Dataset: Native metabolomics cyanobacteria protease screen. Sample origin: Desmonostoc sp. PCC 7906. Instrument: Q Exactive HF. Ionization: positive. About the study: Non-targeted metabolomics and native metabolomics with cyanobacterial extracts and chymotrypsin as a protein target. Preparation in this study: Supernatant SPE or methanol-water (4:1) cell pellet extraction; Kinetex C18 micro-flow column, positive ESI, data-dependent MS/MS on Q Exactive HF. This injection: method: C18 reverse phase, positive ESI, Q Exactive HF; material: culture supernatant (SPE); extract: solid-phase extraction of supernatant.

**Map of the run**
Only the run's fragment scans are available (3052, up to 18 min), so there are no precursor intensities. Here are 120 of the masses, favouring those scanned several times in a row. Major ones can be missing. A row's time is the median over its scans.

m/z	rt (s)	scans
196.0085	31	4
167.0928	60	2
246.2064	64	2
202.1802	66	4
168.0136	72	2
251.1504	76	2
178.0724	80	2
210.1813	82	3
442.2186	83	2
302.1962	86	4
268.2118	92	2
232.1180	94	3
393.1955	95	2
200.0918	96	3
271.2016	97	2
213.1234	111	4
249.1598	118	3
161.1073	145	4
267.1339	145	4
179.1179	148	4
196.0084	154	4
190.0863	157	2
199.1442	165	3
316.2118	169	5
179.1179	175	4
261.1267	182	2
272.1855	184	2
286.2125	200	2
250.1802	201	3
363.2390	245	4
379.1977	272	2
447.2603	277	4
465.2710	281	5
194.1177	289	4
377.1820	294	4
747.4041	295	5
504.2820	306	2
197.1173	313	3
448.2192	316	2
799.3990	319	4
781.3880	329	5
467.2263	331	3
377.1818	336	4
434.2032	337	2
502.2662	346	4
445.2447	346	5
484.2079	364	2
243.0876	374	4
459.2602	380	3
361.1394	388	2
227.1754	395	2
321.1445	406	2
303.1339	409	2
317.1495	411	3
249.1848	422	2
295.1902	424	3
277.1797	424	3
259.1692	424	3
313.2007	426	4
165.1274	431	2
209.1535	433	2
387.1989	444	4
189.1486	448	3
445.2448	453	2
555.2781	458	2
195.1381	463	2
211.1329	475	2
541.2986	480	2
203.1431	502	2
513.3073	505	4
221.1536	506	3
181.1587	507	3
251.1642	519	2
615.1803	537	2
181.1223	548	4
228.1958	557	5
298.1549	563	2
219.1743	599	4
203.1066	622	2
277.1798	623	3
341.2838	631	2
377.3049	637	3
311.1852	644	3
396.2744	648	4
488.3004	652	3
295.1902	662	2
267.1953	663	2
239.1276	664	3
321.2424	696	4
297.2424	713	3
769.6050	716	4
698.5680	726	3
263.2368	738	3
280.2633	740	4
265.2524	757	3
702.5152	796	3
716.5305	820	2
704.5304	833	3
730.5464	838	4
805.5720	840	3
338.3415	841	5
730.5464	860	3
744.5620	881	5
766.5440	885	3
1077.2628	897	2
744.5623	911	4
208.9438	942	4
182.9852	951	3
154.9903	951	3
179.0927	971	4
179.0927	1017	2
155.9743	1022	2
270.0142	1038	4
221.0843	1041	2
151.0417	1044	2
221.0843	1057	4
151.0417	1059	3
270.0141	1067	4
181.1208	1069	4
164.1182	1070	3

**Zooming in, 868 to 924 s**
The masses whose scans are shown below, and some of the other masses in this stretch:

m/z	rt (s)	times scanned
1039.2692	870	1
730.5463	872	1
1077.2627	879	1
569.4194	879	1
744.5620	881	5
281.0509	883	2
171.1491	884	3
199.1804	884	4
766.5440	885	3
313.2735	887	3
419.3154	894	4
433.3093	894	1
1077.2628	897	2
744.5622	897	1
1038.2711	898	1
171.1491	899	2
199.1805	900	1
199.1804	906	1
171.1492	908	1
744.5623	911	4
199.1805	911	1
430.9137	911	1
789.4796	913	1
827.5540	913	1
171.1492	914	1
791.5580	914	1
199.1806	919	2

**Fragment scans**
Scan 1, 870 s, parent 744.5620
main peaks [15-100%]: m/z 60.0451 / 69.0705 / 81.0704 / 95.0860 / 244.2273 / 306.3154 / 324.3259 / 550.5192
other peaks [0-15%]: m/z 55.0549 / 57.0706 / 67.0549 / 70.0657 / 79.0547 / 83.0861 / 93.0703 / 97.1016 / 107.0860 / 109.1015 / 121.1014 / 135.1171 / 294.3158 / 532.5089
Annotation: Ion C41H78NO10+, likely [M+H]+ of C41H77NO10; structure open. Likely class: Sphingolipids.
Fragment ions:
550.5192: C35H68NO3+
532.5089: C35H66NO2+
324.3259: C21H42NO+
306.3154: C21H40N+
294.3158: C20H40N+
244.2273: C14H30NO2+
135.1171: C10H15+
121.1014: C9H13+
109.1015: C8H13+
107.0860: C8H11+
97.1016: C7H13+
95.0860: C7H11+
93.0703: C7H9+
83.0861: C6H11+
81.0704: C6H9+
79.0547: C6H7+
70.0657: C4H8N+
69.0705: C5H9+
67.0549: C5H7+
60.0451: C2H6NO+
57.0706: C4H9+
55.0549: C4H7+

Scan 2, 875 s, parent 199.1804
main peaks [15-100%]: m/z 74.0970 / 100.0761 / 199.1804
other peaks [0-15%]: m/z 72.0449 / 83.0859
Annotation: Ion C11H23N2O+, likely [M+H]+ of C11H22N2O; structure open. Likely class: Organic carbonic acids and derivatives.
Possible structures for C11H22N2O [M+H]+ (probability):
3-cyclohexyl-1,1-diethylurea, CCN(CC)C(=O)NC1CCCCC1: 20%
other: 80%
Fragment ions:
199.1804: C11H23N2O+ (precursor)
100.0761: C5H10NO+ (C6H13N lost)
83.0859: C6H11+
74.0970: C4H12N+
72.0449: C3H6NO+

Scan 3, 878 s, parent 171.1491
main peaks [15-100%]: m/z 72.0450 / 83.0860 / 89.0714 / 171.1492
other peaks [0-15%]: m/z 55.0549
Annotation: Ion C9H19N2O+, likely [M+H]+ of C9H18N2O; structure open.
Possible structures for C9H18N2O [M+H]+ (probability):
3-Cyclohexyl-1,1-dimethylurea, CN(C)C(=O)NC1CCCCC1: 28%
other: 72%
Fragment ions:
171.1492: C9H19N2O+ (precursor)
89.0714: C3H9N2O+ (C6H10 lost)
83.0860: C6H11+ (C3H8N2O lost)
72.0450: C3H6NO+ (C6H13N lost)
55.0549: C4H7+

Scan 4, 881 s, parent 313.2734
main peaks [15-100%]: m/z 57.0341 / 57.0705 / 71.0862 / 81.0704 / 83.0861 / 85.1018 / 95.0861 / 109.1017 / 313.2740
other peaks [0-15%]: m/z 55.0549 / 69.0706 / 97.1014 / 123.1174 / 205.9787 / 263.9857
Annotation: Ion formula C19H37O3+; adduct and structure open. Likely class: Glycerolipids.
Fragment ions:
313.2740: C19H37O3+ (precursor)
123.1174: C9H15+
109.1017: C8H13+
97.1014: C7H13+
95.0861: C7H11+
85.1018: C6H13+
83.0861: C6H11+
81.0704: C6H9+
71.0862: C5H11+
69.0706: C5H9+
57.0705: C4H9+
57.0341: C3H5O+
55.0549: C4H7+

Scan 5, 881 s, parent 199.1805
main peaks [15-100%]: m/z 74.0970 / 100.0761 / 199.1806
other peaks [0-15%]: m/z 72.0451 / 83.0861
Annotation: Ion C11H23N2O+, likely [M+H]+ of C11H22N2O; structure open. Likely class: Organic carbonic acids and derivatives.
Possible structures for C11H22N2O [M+H]+ (probability):
3-cyclohexyl-1,1-diethylurea, CCN(CC)C(=O)NC1CCCCC1: 20%
other: 80%
Fragment ions:
199.1806: C11H23N2O+ (precursor)
100.0761: C5H10NO+ (C6H13N lost)
83.0861: C6H11+
74.0970: C4H12N+
72.0451: C3H6NO+

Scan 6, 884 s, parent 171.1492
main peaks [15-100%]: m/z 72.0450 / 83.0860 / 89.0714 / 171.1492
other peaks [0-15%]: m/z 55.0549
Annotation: Ion C9H19N2O+, likely [M+H]+ of C9H18N2O; structure open.
Possible structures for C9H18N2O [M+H]+ (probability):
3-Cyclohexyl-1,1-dimethylurea, CN(C)C(=O)NC1CCCCC1: 28%
other: 72%
Fragment ions:
171.1492: C9H19N2O+ (precursor)
89.0714: C3H9N2O+ (C6H10 lost)
83.0860: C6H11+ (C3H8N2O lost)
72.0450: C3H6NO+ (C6H13N lost)
55.0549: C4H7+

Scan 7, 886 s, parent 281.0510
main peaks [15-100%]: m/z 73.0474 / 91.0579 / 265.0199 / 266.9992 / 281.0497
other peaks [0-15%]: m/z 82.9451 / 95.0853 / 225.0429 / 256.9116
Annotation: Reads as siloxane background ion.

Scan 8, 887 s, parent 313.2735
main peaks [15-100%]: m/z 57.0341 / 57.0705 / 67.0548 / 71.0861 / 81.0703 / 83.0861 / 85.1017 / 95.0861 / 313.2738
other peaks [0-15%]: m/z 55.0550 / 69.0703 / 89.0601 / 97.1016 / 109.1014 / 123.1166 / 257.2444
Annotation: Ion formula C19H37O3+; adduct and structure open. Likely class: Glycerolipids.
Fragment ions:
313.2738: C19H37O3+ (precursor)
123.1166: C9H15+
109.1014: C8H13+
97.1016: C7H13+
95.0861: C7H11+
85.1017: C6H13+
83.0861: C6H11+
81.0703: C6H9+
71.0861: C5H11+
69.0703: C5H9+
67.0548: C5H7+
57.0705: C4H9+
57.0341: C3H5O+
55.0550: C4H7+

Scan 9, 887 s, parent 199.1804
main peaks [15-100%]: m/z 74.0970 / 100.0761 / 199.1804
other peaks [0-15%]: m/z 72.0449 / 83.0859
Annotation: Ion C11H23N2O+, likely [M+H]+ of C11H22N2O; structure open. Likely class: Organic carbonic acids and derivatives.
Possible structures for C11H22N2O [M+H]+ (probability):
3-cyclohexyl-1,1-diethylurea, CCN(CC)C(=O)NC1CCCCC1: 20%
other: 80%
Fragment ions:
199.1804: C11H23N2O+ (precursor)
100.0761: C5H10NO+ (C6H13N lost)
83.0859: C6H11+
74.0970: C4H12N+
72.0449: C3H6NO+

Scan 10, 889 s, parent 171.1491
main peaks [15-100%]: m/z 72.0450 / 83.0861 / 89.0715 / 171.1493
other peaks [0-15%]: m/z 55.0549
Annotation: Ion C9H19N2O+, likely [M+H]+ of C9H18N2O; structure open.
Possible structures for C9H18N2O [M+H]+ (probability):
3-Cyclohexyl-1,1-dimethylurea, CN(C)C(=O)NC1CCCCC1: 28%
other: 72%
Fragment ions:
171.1493: C9H19N2O+ (precursor)
89.0715: C3H9N2O+ (C6H10 lost)
83.0861: C6H11+ (C3H8N2O lost)
72.0450: C3H6NO+ (C6H13N lost)
55.0549: C4H7+

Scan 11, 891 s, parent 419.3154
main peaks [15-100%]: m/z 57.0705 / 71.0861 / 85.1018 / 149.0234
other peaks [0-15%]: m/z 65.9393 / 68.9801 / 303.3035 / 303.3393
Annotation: Level 4: C26H42O4 | [M+H]+.
Fragment ions:
149.0234: C8H5O3+
85.1018: C6H13+
71.0861: C5H11+
57.0705: C4H9+

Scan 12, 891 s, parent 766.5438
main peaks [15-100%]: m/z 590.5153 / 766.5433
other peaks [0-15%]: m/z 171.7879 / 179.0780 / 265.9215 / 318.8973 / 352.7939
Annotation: This mass peaks at the same time as that of scan 1, and the two masses fit one molecule, C41H77NO10, as [M+H]+ there and [M+Na]+ here. Tentatively CCCCCC=CCCCCCCCCCC(O)C(COC1OC(C(=O)O)C(O)C(O)C1O)NC(=O)C(O)CCCCCCCCCCCCCC or a related isomer (C41H77NO10, [M+Na]+). This ion alone may not settle the call.

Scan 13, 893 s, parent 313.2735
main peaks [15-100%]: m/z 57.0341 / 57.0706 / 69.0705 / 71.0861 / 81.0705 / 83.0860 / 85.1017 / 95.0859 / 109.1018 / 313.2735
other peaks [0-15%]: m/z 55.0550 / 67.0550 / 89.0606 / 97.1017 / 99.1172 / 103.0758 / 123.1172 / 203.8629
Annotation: Ion formula C19H37O3+; adduct and structure open. Likely class: Glycerolipids.
Fragment ions:
313.2735: C19H37O3+ (precursor)
123.1172: C9H15+
109.1018: C8H13+
103.0758: C5H11O2+
99.1172: C7H15+
97.1017: C7H13+
95.0859: C7H11+
85.1017: C6H13+
83.0860: C6H11+
81.0705: C6H9+
71.0861: C5H11+
69.0705: C5H9+
67.0550: C5H7+
57.0706: C4H9+
57.0341: C3H5O+
55.0550: C4H7+

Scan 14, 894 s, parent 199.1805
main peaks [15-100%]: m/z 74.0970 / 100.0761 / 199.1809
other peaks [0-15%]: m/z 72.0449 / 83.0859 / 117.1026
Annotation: Ion C11H23N2O+, likely [M+H]+ of C11H22N2O; structure open. Likely class: Organic carbonic acids and derivatives.
Possible structures for C11H22N2O [M+H]+ (probability):
3-cyclohexyl-1,1-diethylurea, CCN(CC)C(=O)NC1CCCCC1: 20%
other: 80%
Fragment ions:
199.1809: C11H23N2O+ (precursor)
100.0761: C5H10NO+ (C6H13N lost)
83.0859: C6H11+
74.0970: C4H12N+
72.0449: C3H6NO+

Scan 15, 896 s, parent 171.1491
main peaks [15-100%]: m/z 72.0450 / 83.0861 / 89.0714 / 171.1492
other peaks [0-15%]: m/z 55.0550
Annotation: Ion C9H19N2O+, likely [M+H]+ of C9H18N2O; structure open.
Possible structures for C9H18N2O [M+H]+ (probability):
3-Cyclohexyl-1,1-dimethylurea, CN(C)C(=O)NC1CCCCC1: 28%
other: 72%
Fragment ions:
171.1492: C9H19N2O+ (precursor)
89.0714: C3H9N2O+ (C6H10 lost)
83.0861: C6H11+ (C3H8N2O lost)
72.0450: C3H6NO+ (C6H13N lost)
55.0550: C4H7+

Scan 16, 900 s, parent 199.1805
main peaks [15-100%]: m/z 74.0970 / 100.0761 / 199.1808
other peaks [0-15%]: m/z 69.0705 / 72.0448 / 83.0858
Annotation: Ion C11H23N2O+, likely [M+H]+ of C11H22N2O; structure open. Likely class: Organic carbonic acids and derivatives.
Possible structures for C11H22N2O [M+H]+ (probability):
3-cyclohexyl-1,1-diethylurea, CCN(CC)C(=O)NC1CCCCC1: 20%
other: 80%
Fragment ions:
199.1808: C11H23N2O+ (precursor)
100.0761: C5H10NO+ (C6H13N lost)
83.0858: C6H11+
74.0970: C4H12N+
72.0448: C3H6NO+

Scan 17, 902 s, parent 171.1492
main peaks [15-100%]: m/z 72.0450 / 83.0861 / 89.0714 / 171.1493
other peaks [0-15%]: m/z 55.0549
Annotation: Ion C9H19N2O+, likely [M+H]+ of C9H18N2O; structure open.
Possible structures for C9H18N2O [M+H]+ (probability):
3-Cyclohexyl-1,1-dimethylurea, CN(C)C(=O)NC1CCCCC1: 28%
other: 72%
Fragment ions:
171.1493: C9H19N2O+ (precursor)
89.0714: C3H9N2O+ (C6H10 lost)
83.0861: C6H11+ (C3H8N2O lost)
72.0450: C3H6NO+ (C6H13N lost)
55.0549: C4H7+

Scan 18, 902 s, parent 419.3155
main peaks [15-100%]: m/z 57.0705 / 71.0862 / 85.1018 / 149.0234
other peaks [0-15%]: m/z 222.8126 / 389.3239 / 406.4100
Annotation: Formula only (level 4): C26H42O4, [M+H]+.
Fragment ions:
149.0234: C8H5O3+
85.1018: C6H13+
71.0862: C5H11+
57.0705: C4H9+

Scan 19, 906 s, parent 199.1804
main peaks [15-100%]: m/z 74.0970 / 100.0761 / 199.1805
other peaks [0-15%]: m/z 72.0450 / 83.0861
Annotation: Ion C11H23N2O+, likely [M+H]+ of C11H22N2O; structure open. Likely class: Organic carbonic acids and derivatives.
Possible structures for C11H22N2O [M+H]+ (probability):
3-cyclohexyl-1,1-diethylurea, CCN(CC)C(=O)NC1CCCCC1: 20%
other: 80%
Fragment ions:
199.1805: C11H23N2O+ (precursor)
100.0761: C5H10NO+ (C6H13N lost)
83.0861: C6H11+
74.0970: C4H12N+
72.0450: C3H6NO+

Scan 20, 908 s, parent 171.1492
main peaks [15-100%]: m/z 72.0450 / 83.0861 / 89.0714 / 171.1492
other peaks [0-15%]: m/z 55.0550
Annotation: Ion C9H19N2O+, likely [M+H]+ of C9H18N2O; structure open.
Possible structures for C9H18N2O [M+H]+ (probability):
3-Cyclohexyl-1,1-dimethylurea, CN(C)C(=O)NC1CCCCC1: 28%
other: 72%
Fragment ions:
171.1492: C9H19N2O+ (precursor)
89.0714: C3H9N2O+ (C6H10 lost)
83.0861: C6H11+ (C3H8N2O lost)
72.0450: C3H6NO+ (C6H13N lost)
55.0550: C4H7+

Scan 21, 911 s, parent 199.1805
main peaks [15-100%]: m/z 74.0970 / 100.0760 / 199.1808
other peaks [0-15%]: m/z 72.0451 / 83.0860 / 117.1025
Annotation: Ion C11H23N2O+, likely [M+H]+ of C11H22N2O; structure open. Likely class: Organic carbonic acids and derivatives.
Possible structures for C11H22N2O [M+H]+ (probability):
3-cyclohexyl-1,1-diethylurea, CCN(CC)C(=O)NC1CCCCC1: 20%
other: 80%
Fragment ions:
199.1808: C11H23N2O+ (precursor)
100.0760: C5H10NO+ (C6H13N lost)
83.0860: C6H11+
74.0970: C4H12N+
72.0451: C3H6NO+

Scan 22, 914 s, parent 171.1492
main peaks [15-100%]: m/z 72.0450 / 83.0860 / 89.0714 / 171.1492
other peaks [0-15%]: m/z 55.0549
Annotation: Ion C9H19N2O+, likely [M+H]+ of C9H18N2O; structure open.
Possible structures for C9H18N2O [M+H]+ (probability):
3-Cyclohexyl-1,1-dimethylurea, CN(C)C(=O)NC1CCCCC1: 28%
other: 72%
Fragment ions:
171.1492: C9H19N2O+ (precursor)
89.0714: C3H9N2O+ (C6H10 lost)
83.0860: C6H11+ (C3H8N2O lost)
72.0450: C3H6NO+ (C6H13N lost)
55.0549: C4H7+

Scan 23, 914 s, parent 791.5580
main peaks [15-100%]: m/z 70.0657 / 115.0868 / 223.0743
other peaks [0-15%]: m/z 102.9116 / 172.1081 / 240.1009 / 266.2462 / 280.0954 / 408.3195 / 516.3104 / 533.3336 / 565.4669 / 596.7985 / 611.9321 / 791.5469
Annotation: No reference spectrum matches. No formula scored well. Fragments with one fitting formula: 172.1081 C7H14N3O2+, 115.0868 C5H11N2O+, 70.0657 C4H8N+.

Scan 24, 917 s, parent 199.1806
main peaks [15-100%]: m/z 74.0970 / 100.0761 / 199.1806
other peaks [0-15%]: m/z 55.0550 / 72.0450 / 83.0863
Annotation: Ion C11H23N2O+, likely [M+H]+ of C11H22N2O; structure open. Likely class: Organic carbonic acids and derivatives.
Possible structures for C11H22N2O [M+H]+ (probability):
3-cyclohexyl-1,1-diethylurea, CCN(CC)C(=O)NC1CCCCC1: 20%
other: 80%
Fragment ions:
199.1806: C11H23N2O+ (precursor)
100.0761: C5H10NO+ (C6H13N lost)
83.0863: C6H11+
74.0970: C4H12N+
72.0450: C3H6NO+

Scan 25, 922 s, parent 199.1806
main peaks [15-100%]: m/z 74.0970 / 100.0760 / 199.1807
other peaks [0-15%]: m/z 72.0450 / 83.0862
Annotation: Ion C11H23N2O+, likely [M+H]+ of C11H22N2O; structure open. Likely class: Organic carbonic acids and derivatives.
Possible structures for C11H22N2O [M+H]+ (probability):
3-cyclohexyl-1,1-diethylurea, CCN(CC)C(=O)NC1CCCCC1: 20%
other: 80%
Fragment ions:
199.1807: C11H23N2O+ (precursor)
100.0760: C5H10NO+ (C6H13N lost)
83.0862: C6H11+
74.0970: C4H12N+
72.0450: C3H6NO+

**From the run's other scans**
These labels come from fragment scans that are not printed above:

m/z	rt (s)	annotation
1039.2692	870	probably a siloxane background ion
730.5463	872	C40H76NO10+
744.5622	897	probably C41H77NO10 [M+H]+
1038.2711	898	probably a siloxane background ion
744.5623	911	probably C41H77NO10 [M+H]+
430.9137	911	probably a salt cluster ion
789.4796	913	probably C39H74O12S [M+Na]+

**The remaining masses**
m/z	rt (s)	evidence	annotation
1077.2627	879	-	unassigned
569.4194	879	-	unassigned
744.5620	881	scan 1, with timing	probably [M+H]+ of the molecule that gives 766.5440 (C41H77NO10)
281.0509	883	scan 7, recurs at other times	probably a siloxane background ion (perhaps background, or a peak's tail)
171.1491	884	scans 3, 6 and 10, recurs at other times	probably C9H18N2O [M+H]+ (perhaps background, or a peak's tail)
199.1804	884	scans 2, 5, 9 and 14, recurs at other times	probably C11H22N2O [M+H]+ (perhaps background, or a peak's tail)
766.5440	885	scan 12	tentatively CCCCCC=CCCCCCCCCCC(O)C(COC1OC(C(=O)O)C(O)C(O)C1O)NC(=O)C(O)CCCCCCCCCCCCCC or an isomer, C41H77NO10 [M+Na]+
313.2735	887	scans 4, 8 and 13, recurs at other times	C19H37O3+ (perhaps background, or a peak's tail)
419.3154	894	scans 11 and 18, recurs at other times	probably C26H42O4 [M+H]+ (perhaps background, or a peak's tail)
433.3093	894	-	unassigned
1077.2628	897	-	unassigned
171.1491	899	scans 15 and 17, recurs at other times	probably C9H18N2O [M+H]+ (perhaps background, or a peak's tail)
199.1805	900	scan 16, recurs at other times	probably C11H22N2O [M+H]+ (perhaps background, or a peak's tail)
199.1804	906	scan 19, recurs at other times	probably C11H22N2O [M+H]+ (perhaps background, or a peak's tail)
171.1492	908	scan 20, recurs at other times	probably C9H18N2O [M+H]+ (perhaps background, or a peak's tail)
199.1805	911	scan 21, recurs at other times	probably C11H22N2O [M+H]+ (perhaps background, or a peak's tail)
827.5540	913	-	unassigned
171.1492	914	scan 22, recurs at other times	probably C9H18N2O [M+H]+ (perhaps background, or a peak's tail)
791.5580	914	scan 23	unassigned
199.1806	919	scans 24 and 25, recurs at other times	probably C11H22N2O [M+H]+ (perhaps background, or a peak's tail)

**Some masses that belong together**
- At 885 s, 2 masses probably come from one molecule, tentatively CCCCCC=CCCCCCCCCCC(O)C(COC1OC(C(=O)O)C(O)C(O)C1O)NC(=O)C(O)CCCCCCCCCCCCCC or an isomer (C41H77NO10): 766.5440 [M+Na]+ and 744.5620 [M+H]+.